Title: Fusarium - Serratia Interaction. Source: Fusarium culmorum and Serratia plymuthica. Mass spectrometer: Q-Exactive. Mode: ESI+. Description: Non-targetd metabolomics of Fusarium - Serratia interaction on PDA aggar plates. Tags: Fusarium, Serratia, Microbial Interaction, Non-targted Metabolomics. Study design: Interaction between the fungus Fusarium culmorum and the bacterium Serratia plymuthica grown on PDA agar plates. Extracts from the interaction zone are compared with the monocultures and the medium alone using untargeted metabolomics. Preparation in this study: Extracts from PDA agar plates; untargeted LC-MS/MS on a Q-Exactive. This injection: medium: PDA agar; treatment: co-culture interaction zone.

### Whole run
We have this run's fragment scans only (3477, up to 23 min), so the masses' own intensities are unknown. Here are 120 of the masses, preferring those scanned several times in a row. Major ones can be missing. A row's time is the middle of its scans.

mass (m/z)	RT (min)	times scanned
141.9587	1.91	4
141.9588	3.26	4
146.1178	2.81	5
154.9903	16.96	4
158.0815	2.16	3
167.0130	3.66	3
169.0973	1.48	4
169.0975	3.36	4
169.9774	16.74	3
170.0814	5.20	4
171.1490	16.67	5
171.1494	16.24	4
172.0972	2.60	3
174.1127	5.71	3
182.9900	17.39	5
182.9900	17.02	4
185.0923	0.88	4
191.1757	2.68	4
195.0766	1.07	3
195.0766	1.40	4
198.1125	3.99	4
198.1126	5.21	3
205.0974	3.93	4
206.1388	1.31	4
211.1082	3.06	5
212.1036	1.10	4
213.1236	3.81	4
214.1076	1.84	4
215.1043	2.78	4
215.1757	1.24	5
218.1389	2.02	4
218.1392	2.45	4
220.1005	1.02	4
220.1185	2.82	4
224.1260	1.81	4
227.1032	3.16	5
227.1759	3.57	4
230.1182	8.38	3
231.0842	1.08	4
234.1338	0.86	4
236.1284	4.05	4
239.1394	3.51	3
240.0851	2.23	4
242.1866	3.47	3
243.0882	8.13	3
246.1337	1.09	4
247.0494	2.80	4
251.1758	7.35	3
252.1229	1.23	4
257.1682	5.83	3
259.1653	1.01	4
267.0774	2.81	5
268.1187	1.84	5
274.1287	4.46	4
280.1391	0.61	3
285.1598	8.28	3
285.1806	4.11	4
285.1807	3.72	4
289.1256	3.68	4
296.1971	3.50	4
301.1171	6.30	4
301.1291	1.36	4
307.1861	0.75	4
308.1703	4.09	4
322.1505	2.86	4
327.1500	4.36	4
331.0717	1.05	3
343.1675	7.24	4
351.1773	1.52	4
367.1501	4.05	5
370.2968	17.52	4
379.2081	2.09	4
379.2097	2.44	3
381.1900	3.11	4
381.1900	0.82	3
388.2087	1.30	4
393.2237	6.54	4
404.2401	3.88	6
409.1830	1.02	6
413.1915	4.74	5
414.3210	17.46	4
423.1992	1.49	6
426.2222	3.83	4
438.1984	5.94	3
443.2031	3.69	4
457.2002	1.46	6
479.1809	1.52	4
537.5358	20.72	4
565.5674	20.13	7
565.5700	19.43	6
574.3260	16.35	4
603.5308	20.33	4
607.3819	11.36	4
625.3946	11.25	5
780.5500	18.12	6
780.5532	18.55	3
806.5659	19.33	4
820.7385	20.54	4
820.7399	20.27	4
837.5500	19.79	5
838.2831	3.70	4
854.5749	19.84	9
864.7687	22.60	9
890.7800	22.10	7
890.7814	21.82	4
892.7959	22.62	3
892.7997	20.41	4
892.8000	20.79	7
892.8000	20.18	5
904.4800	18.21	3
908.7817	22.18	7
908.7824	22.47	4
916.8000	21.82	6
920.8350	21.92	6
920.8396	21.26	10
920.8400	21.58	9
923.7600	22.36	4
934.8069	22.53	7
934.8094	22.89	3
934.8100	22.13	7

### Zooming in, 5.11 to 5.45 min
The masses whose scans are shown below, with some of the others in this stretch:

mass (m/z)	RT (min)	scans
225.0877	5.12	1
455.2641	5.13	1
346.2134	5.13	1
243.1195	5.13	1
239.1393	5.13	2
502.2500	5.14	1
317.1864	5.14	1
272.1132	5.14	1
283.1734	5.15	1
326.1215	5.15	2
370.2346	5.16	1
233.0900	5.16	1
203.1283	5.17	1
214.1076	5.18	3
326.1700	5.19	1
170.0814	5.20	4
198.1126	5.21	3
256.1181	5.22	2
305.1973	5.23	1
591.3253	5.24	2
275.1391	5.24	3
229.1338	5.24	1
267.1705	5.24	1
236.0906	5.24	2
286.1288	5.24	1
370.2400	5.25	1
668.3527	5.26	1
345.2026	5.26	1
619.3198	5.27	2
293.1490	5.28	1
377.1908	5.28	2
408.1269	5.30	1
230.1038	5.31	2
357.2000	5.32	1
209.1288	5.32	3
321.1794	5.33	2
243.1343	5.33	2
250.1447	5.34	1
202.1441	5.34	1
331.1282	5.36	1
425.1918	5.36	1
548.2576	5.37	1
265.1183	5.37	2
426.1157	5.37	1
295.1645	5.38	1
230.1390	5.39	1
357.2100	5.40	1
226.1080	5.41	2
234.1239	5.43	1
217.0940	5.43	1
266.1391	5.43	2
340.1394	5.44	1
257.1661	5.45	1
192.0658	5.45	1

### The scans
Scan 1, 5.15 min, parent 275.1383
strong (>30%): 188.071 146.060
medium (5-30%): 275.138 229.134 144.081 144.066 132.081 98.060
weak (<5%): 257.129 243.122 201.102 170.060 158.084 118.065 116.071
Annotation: Tentatively 3-(1H-indol-3-yl)-2-(2-methylpropanamido)propanoic acid, CC(C)C(=O)NC(Cc1c[nH]c2ccccc12)C(=O)O or a related isomer (C15H18N2O3, [M+H]+).
Fragment ions: 275.138 C15H19N2O3+ (precursor); 257.129 C15H17N2O2+ (H2O lost); 229.134 C14H17N2O+ (CH2O2 lost); 188.071 C11H10NO2+ (C4H9NO lost); 146.060 C9H8NO+; 144.081 C10H10N+; 144.066 C6H10NO3+; 132.081 C9H10N+; 118.065 C8H8N+; 98.060 C5H8NO+

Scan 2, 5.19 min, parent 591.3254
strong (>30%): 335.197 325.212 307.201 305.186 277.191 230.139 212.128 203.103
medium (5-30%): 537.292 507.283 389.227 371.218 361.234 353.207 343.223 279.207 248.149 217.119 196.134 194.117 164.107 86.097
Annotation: Fragments with one fitting formula: 164.107 C10H14NO+, 86.097 C5H12N+.

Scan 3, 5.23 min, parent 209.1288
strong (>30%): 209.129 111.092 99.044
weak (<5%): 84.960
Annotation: Ion formula C11H17N2O2+; adduct and structure open.
Fragment ions: 209.129 C11H17N2O2+ (precursor); 111.092 C6H11N2+ (C5H6O2 lost); 99.044 C5H7O2+

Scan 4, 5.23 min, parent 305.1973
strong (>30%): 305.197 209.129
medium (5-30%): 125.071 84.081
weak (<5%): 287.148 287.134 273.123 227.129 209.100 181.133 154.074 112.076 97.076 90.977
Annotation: Ion C16H25N4O2+, likely [M+H]+ of C16H24N4O2; structure open.
Fragment ions: 305.197 C16H25N4O2+ (precursor); 209.129 C11H17N2O2+ (C5H8N2 lost); 181.133 C10H17N2O+; 125.071 C6H9N2O+; 112.076 C6H10NO+; 97.076 C5H9N2+; 84.081 C5H10N+

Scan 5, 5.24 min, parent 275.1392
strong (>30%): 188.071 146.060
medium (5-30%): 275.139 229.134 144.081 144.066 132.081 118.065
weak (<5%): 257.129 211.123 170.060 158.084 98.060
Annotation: Tentatively 3-(1H-indol-3-yl)-2-(2-methylpropanamido)propanoic acid, CC(C)C(=O)NC(Cc1c[nH]c2ccccc12)C(=O)O or a related isomer (C15H18N2O3, [M+H]+). Likely class: Indoles and derivatives.
Fragment ions: 275.139 C15H19N2O3+ (precursor); 229.134 C14H17N2O+ (CH2O2 lost); 188.071 C11H10NO2+ (C4H9NO lost); 146.060 C9H8NO+; 144.081 C10H10N+; 144.066 C6H10NO3+; 132.081 C9H10N+; 118.065 C8H8N+; 98.060 C5H8NO+

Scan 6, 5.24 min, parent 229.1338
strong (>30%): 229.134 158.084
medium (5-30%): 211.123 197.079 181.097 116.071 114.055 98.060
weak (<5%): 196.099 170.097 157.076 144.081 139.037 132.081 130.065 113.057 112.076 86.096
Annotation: Ion formula C14H17N2O+; adduct and structure open.
Fragment ions: 229.134 C14H17N2O+ (precursor); 211.123 C14H15N2+ (H2O lost); 158.084 C10H10N2+•; 157.076 C10H9N2+ (C4H8O lost); 98.060 C5H8NO+

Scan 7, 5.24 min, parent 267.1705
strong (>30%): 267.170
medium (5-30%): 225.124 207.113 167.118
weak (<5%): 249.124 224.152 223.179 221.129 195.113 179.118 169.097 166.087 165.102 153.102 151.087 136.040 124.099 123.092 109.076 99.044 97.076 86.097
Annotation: Ion C14H23N2O3+, likely [M+H]+ of C14H22N2O3; structure open.
Fragment ions: 267.170 C14H23N2O3+ (precursor); 225.124 C11H17N2O3+ (C3H6 lost); 223.179 C13H23N2O+ (CO2 lost); 221.129 C12H17N2O2+ (C2H6O lost); 207.113 C11H15N2O2+ (C3H8O lost); 195.113 C10H15N2O2+ (C4H8O lost); 179.118 C10H15N2O+ (C4H8O2 lost); 169.097 C8H13N2O2+ (C6H10O lost); 167.118 C9H15N2O+; 166.087 C9H12NO2+; 165.102 C9H13N2O+; 153.102 C8H13N2O+; 151.087 C8H11N2O+; 136.040 C7H6NO2+; 123.092 C7H11N2+; 109.076 C6H9N2+; 99.044 C5H7O2+; 97.076 C5H9N2+; 86.097 C5H12N+

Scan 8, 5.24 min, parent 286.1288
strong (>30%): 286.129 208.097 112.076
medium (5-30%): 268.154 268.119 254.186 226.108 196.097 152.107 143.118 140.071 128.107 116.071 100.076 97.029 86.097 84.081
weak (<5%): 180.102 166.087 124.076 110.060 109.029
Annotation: Ion formula C13H20NO6+; adduct and structure open.
Fragment ions: 286.129 C13H20NO6+ (precursor); 268.119 C13H18NO5+ (H2O lost); 226.108 C11H16NO4+ (C2H4O2 lost); 208.097 C11H14NO3+ (C2H6O3 lost); 196.097 C10H14NO3+ (C3H6O3 lost); 166.087 C9H12NO2+; 152.107 C9H14NO+; 140.071 C7H10NO2+; 128.107 C7H14NO+; 116.071 C5H10NO2+; 112.076 C6H10NO+; 110.060 C6H8NO+; 109.029 C6H5O2+; 100.076 C5H10NO+; 97.029 C5H5O2+; 86.097 C5H12N+; 84.081 C5H10N+

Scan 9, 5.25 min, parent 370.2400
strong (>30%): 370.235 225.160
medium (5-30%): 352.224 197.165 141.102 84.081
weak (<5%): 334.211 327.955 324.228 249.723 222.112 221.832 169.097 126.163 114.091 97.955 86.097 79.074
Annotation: Fragments with one fitting formula: 86.097 C5H12N+, 84.081 C5H10N+. Possible markers: 84.081 (lysine or pipecolate immonium).

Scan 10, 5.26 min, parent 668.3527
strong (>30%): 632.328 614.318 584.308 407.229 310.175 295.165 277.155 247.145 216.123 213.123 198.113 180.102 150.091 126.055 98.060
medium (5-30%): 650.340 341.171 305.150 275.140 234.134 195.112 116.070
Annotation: Neutral losses: H2O to 650.340. Fragments with one fitting formula: 116.070 C5H10NO2+.

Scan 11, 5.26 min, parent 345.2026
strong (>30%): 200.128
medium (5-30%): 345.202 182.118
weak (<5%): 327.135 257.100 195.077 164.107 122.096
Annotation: Ion C16H29N2O6+, likely [M+H]+ of C16H28N2O6; structure open. Likely class: Carboxylic acids and derivatives.
Fragment ions: 345.202 C16H29N2O6+ (precursor); 200.128 C10H18NO3+; 182.118 C10H16NO2+

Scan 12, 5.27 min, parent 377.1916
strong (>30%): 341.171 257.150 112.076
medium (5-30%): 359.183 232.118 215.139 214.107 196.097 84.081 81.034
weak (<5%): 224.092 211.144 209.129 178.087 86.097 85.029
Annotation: Ion C16H29N2O8+, likely [M+H]+ of C16H28N2O8; structure open.
Fragment ions: 359.183 C16H27N2O7+ (H2O lost); 341.171 C16H25N2O6+ (2 H2O lost); 257.150 C12H21N2O4+; 232.118 C10H18NO5+; 215.139 C10H19N2O3+; 214.107 C10H16NO4+; 209.129 C11H17N2O2+; 196.097 C10H14NO3+; 112.076 C6H10NO+; 84.081 C5H10N+; 81.034 C5H5O+

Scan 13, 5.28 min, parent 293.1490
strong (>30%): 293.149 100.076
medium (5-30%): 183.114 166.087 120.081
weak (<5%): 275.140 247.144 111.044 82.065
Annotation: Tentatively 2-[(4-aminooxane-4-carbonyl)amino]-3-phenylpropanoic acid, NC1(C(=O)NC(Cc2ccccc2)C(=O)O)CCOCC1 or a related isomer (C15H20N2O4, [M+H]+). Likely class: Carboxylic acids and derivatives.
Fragment ions: 293.149 C15H21N2O4+ (precursor); 275.140 C15H19N2O3+ (H2O lost); 247.144 C14H19N2O2+ (CH2O2 lost); 183.114 C9H15N2O2+; 166.087 C9H12NO2+; 120.081 C8H10N+; 100.076 C5H10NO+; 82.065 C5H8N+

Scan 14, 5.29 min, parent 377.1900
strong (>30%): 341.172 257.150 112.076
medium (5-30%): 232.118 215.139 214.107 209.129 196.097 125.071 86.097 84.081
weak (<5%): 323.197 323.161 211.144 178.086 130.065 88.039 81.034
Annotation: Ion C16H29N2O8+, likely [M+H]+ of C16H28N2O8; structure open.
Fragment ions: 341.172 C16H25N2O6+ (2 H2O lost); 257.150 C12H21N2O4+; 232.118 C10H18NO5+; 215.139 C10H19N2O3+; 214.107 C10H16NO4+; 209.129 C11H17N2O2+; 196.097 C10H14NO3+; 125.071 C6H9N2O+; 112.076 C6H10NO+; 86.097 C5H12N+; 84.081 C5H10N+

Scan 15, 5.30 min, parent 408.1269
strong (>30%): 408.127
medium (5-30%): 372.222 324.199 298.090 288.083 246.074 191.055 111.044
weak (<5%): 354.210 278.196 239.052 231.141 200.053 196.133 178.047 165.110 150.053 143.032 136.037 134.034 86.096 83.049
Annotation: Neutral losses: C6H10O5 to 246.074. Fragments with one fitting formula: 86.096 C5H12N+, 83.049 C5H7O+.

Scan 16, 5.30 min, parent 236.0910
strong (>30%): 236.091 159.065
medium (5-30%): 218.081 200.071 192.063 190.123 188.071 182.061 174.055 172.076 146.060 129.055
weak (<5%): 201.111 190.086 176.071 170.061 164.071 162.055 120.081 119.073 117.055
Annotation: Ion C12H14NO4+, likely [M+H]+ of C12H13NO4; structure open.
Fragment ions: 236.091 C12H14NO4+ (precursor); 218.081 C12H12NO3+ (H2O lost); 200.071 C12H10NO2+ (2 H2O lost); 190.086 C11H12NO2+ (CH2O2 lost); 188.071 C11H10NO2+ (CH4O2 lost); 182.061 C12H8NO+ (3 H2O lost); 176.071 C10H10NO2+ (C2H4O2 lost); 174.055 C10H8NO2+ (C2H6O2 lost); 172.076 C11H10NO+ (CH2O2 + H2O lost); 162.055 C9H8NO2+ (C3H6O2 lost); 159.065 C7H11O4+ (C5H3N lost); 146.060 C9H8NO+ (C3H6O3 lost); 129.055 C6H9O3+

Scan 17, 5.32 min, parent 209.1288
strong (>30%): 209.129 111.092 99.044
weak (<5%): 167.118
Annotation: Ion formula C11H17N2O2+; adduct and structure open.
Fragment ions: 209.129 C11H17N2O2+ (precursor); 111.092 C6H11N2+ (C5H6O2 lost); 99.044 C5H7O2+

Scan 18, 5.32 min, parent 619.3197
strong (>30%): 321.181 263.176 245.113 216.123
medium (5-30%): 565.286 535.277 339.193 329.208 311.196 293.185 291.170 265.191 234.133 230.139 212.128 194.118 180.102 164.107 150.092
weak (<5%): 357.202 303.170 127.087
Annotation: Neutral losses: 3 H2O to 565.286. Fragments with one fitting formula: 150.092 C9H12NO+.

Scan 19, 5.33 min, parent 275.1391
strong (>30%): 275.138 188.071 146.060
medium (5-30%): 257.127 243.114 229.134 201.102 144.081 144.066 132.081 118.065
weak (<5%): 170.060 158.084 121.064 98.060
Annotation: Tentatively 3-(1H-indol-3-yl)-2-(2-methylpropanamido)propanoic acid, CC(C)C(=O)NC(Cc1c[nH]c2ccccc12)C(=O)O or a related isomer (C15H18N2O3, [M+H]+). Likely class: Indoles and derivatives.
Fragment ions: 275.138 C15H19N2O3+ (precursor); 243.114 C14H15N2O2+ (CH4O lost); 229.134 C14H17N2O+ (CH2O2 lost); 201.102 C12H13N2O+ (C3H6O2 lost); 188.071 C11H10NO2+ (C4H9NO lost); 146.060 C9H8NO+; 144.081 C10H10N+; 144.066 C6H10NO3+; 132.081 C9H10N+; 118.065 C8H8N+; 98.060 C5H8NO+

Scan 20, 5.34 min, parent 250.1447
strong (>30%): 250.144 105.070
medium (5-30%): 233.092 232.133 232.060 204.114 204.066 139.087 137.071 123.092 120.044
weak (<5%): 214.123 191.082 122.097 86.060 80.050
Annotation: Ion formula C14H20NO3+; adduct and structure open.
Fragment ions: 250.144 C14H20NO3+ (precursor); 232.133 C14H18NO2+ (H2O lost); 120.044 C7H6NO+; 105.070 C8H9+; 80.050 C5H6N+

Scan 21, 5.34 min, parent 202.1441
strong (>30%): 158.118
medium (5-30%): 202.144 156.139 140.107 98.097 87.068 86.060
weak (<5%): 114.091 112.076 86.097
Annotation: Ion C10H20NO3+, likely [M+H]+ of C10H19NO3; structure open. Likely class: Carboxylic acids and derivatives.
Fragment ions: 202.144 C10H20NO3+ (precursor); 158.118 C8H16NO2+ (C2H4O lost); 156.139 C9H18NO+ (CH2O2 lost); 140.107 C8H14NO+ (C2H6O2 lost); 98.097 C6H12N+; 86.060 C4H8NO+
Structure candidates for C10H19NO3 [M+H]+, most likely first: CC(=O)C(C)NC(CC(C)C)C(=O)O (in silico) 13%; something else 87%

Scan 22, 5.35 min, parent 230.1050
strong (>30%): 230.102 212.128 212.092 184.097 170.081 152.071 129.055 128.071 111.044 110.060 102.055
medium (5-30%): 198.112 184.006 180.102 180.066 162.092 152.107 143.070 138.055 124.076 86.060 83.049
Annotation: Ion C10H16NO5+, likely [M+H]+ of C10H15NO5; structure open.
Fragment ions: 230.102 C10H16NO5+ (precursor); 212.092 C10H14NO4+ (H2O lost); 184.097 C9H14NO3+ (CH2O2 lost); 180.066 C9H10NO3+; 170.081 C8H12NO3+ (C2H4O2 lost); 152.107 C9H14NO+ (CH2O4 lost); 152.071 C8H10NO2+ (C2H6O3 lost); 143.070 C7H11O3+ (C3H5NO2 lost); 138.055 C7H8NO2+ (C3H8O3 lost); 129.055 C6H9O3+; 128.071 C6H10NO2+; 124.076 C7H10NO+; 111.044 C6H7O2+; 110.060 C6H8NO+; 102.055 C4H8NO2+; 86.060 C4H8NO+; 83.049 C5H7O+

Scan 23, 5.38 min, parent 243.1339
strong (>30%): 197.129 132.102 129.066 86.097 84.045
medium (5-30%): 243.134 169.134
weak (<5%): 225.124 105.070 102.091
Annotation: Ion C11H19N2O4+, likely [M+H]+ of C11H18N2O4; structure open. Likely class: Carboxylic acids and derivatives.
Fragment ions: 243.134 C11H19N2O4+ (precursor); 197.129 C10H17N2O2+ (CH2O2 lost); 169.134 C9H17N2O+ (C2H2O3 lost); 132.102 C6H14NO2+; 129.066 C5H9N2O2+; 86.097 C5H12N+; 84.045 C4H6NO+
Structure candidates for C11H18N2O4 [M+H]+, most likely first: 3-(5-butan-2-yl-3,6-dioxopiperazin-2-yl)propanoic acid, CCC(C)C1NC(=O)C(CCC(=O)O)NC1=O 7%; PyroglutamylIsoleucine, CCC(C)C(NC(=O)C1CCC(=O)N1)C(=O)O 6%; Pyroglutamylleucine, CC(C)CC(NC(=O)C1CCC(=O)N1)C(=O)O 5%; something else 82%

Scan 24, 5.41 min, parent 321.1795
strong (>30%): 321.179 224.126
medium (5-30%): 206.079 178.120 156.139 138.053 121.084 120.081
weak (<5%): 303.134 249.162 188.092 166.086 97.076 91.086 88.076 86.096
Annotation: Best ion formula, uncertain: C15H26N2NaO4+. Likely class: Carboxylic acids and derivatives.
Fragment ions: 321.179 C15H26N2NaO4+ (precursor); 224.126 C10H19NNaO3+ (C5H7NO lost); 206.079 C9H13NNaO3+; 178.120 C9H17NNaO+; 166.086 C9H12NO2+; 156.139 C9H18NO+; 138.053 C5H9NNaO2+; 120.081 C8H10N+; 97.076 C5H9N2+

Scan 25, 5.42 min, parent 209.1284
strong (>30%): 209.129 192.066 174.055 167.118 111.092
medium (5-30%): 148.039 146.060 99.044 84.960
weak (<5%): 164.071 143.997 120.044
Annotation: Ion formula C11H17N2O2+; adduct and structure open. A better scan would help confirm this. Much of the strong signal is not assigned to this ion.

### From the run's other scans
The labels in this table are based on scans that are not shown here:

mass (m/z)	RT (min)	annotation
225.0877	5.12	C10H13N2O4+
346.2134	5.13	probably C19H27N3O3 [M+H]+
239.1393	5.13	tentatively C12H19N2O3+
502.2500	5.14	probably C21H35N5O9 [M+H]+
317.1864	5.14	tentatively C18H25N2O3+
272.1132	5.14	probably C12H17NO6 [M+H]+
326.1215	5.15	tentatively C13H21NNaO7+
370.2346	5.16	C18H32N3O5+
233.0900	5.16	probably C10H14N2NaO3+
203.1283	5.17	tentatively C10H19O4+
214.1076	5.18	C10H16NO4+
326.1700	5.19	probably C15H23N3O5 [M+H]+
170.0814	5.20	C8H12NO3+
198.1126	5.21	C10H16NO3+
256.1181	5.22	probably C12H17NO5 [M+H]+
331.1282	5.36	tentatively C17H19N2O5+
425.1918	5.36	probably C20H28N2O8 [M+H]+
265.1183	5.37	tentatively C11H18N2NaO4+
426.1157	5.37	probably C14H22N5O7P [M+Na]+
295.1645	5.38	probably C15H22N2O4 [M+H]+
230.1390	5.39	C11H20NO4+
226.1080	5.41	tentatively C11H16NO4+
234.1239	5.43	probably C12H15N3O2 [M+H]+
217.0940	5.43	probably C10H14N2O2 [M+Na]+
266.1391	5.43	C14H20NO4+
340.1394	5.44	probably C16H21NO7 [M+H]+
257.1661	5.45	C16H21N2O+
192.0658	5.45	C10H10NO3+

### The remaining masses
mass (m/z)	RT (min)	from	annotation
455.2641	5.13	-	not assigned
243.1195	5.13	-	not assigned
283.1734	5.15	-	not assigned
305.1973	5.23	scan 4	probably C16H24N4O2 [M+H]+
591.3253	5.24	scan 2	not assigned
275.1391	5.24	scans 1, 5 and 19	tentatively 3-(1H-indol-3-yl)-2-(2-methylpropanamido)propanoic acid or an isomer, C15H18N2O3 [M+H]+
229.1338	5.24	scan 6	C14H17N2O+
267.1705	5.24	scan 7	probably C14H22N2O3 [M+H]+
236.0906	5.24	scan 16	probably C12H13NO4 [M+H]+
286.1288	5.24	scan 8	C13H20NO6+
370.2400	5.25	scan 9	not assigned
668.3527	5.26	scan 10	not assigned
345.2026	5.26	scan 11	probably C16H28N2O6 [M+H]+
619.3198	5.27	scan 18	not assigned
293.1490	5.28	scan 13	tentatively 2-[(4-aminooxane-4-carbonyl)amino]-3-phenylpropanoic acid or an isomer, C15H20N2O4 [M+H]+
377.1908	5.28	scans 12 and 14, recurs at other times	probably C16H28N2O8 [M+H]+ (perhaps background, or a peak's tail)
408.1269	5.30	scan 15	not assigned
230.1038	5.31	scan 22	probably C10H15NO5 [M+H]+
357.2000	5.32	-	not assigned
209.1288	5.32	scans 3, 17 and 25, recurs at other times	C11H17N2O2+ (perhaps background, or a peak's tail)
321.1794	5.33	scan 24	tentatively C15H26N2NaO4+
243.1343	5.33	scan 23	probably C11H18N2O4 [M+H]+
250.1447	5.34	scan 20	C14H20NO3+
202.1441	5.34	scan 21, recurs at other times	probably C10H19NO3 [M+H]+ (perhaps background, or a peak's tail)
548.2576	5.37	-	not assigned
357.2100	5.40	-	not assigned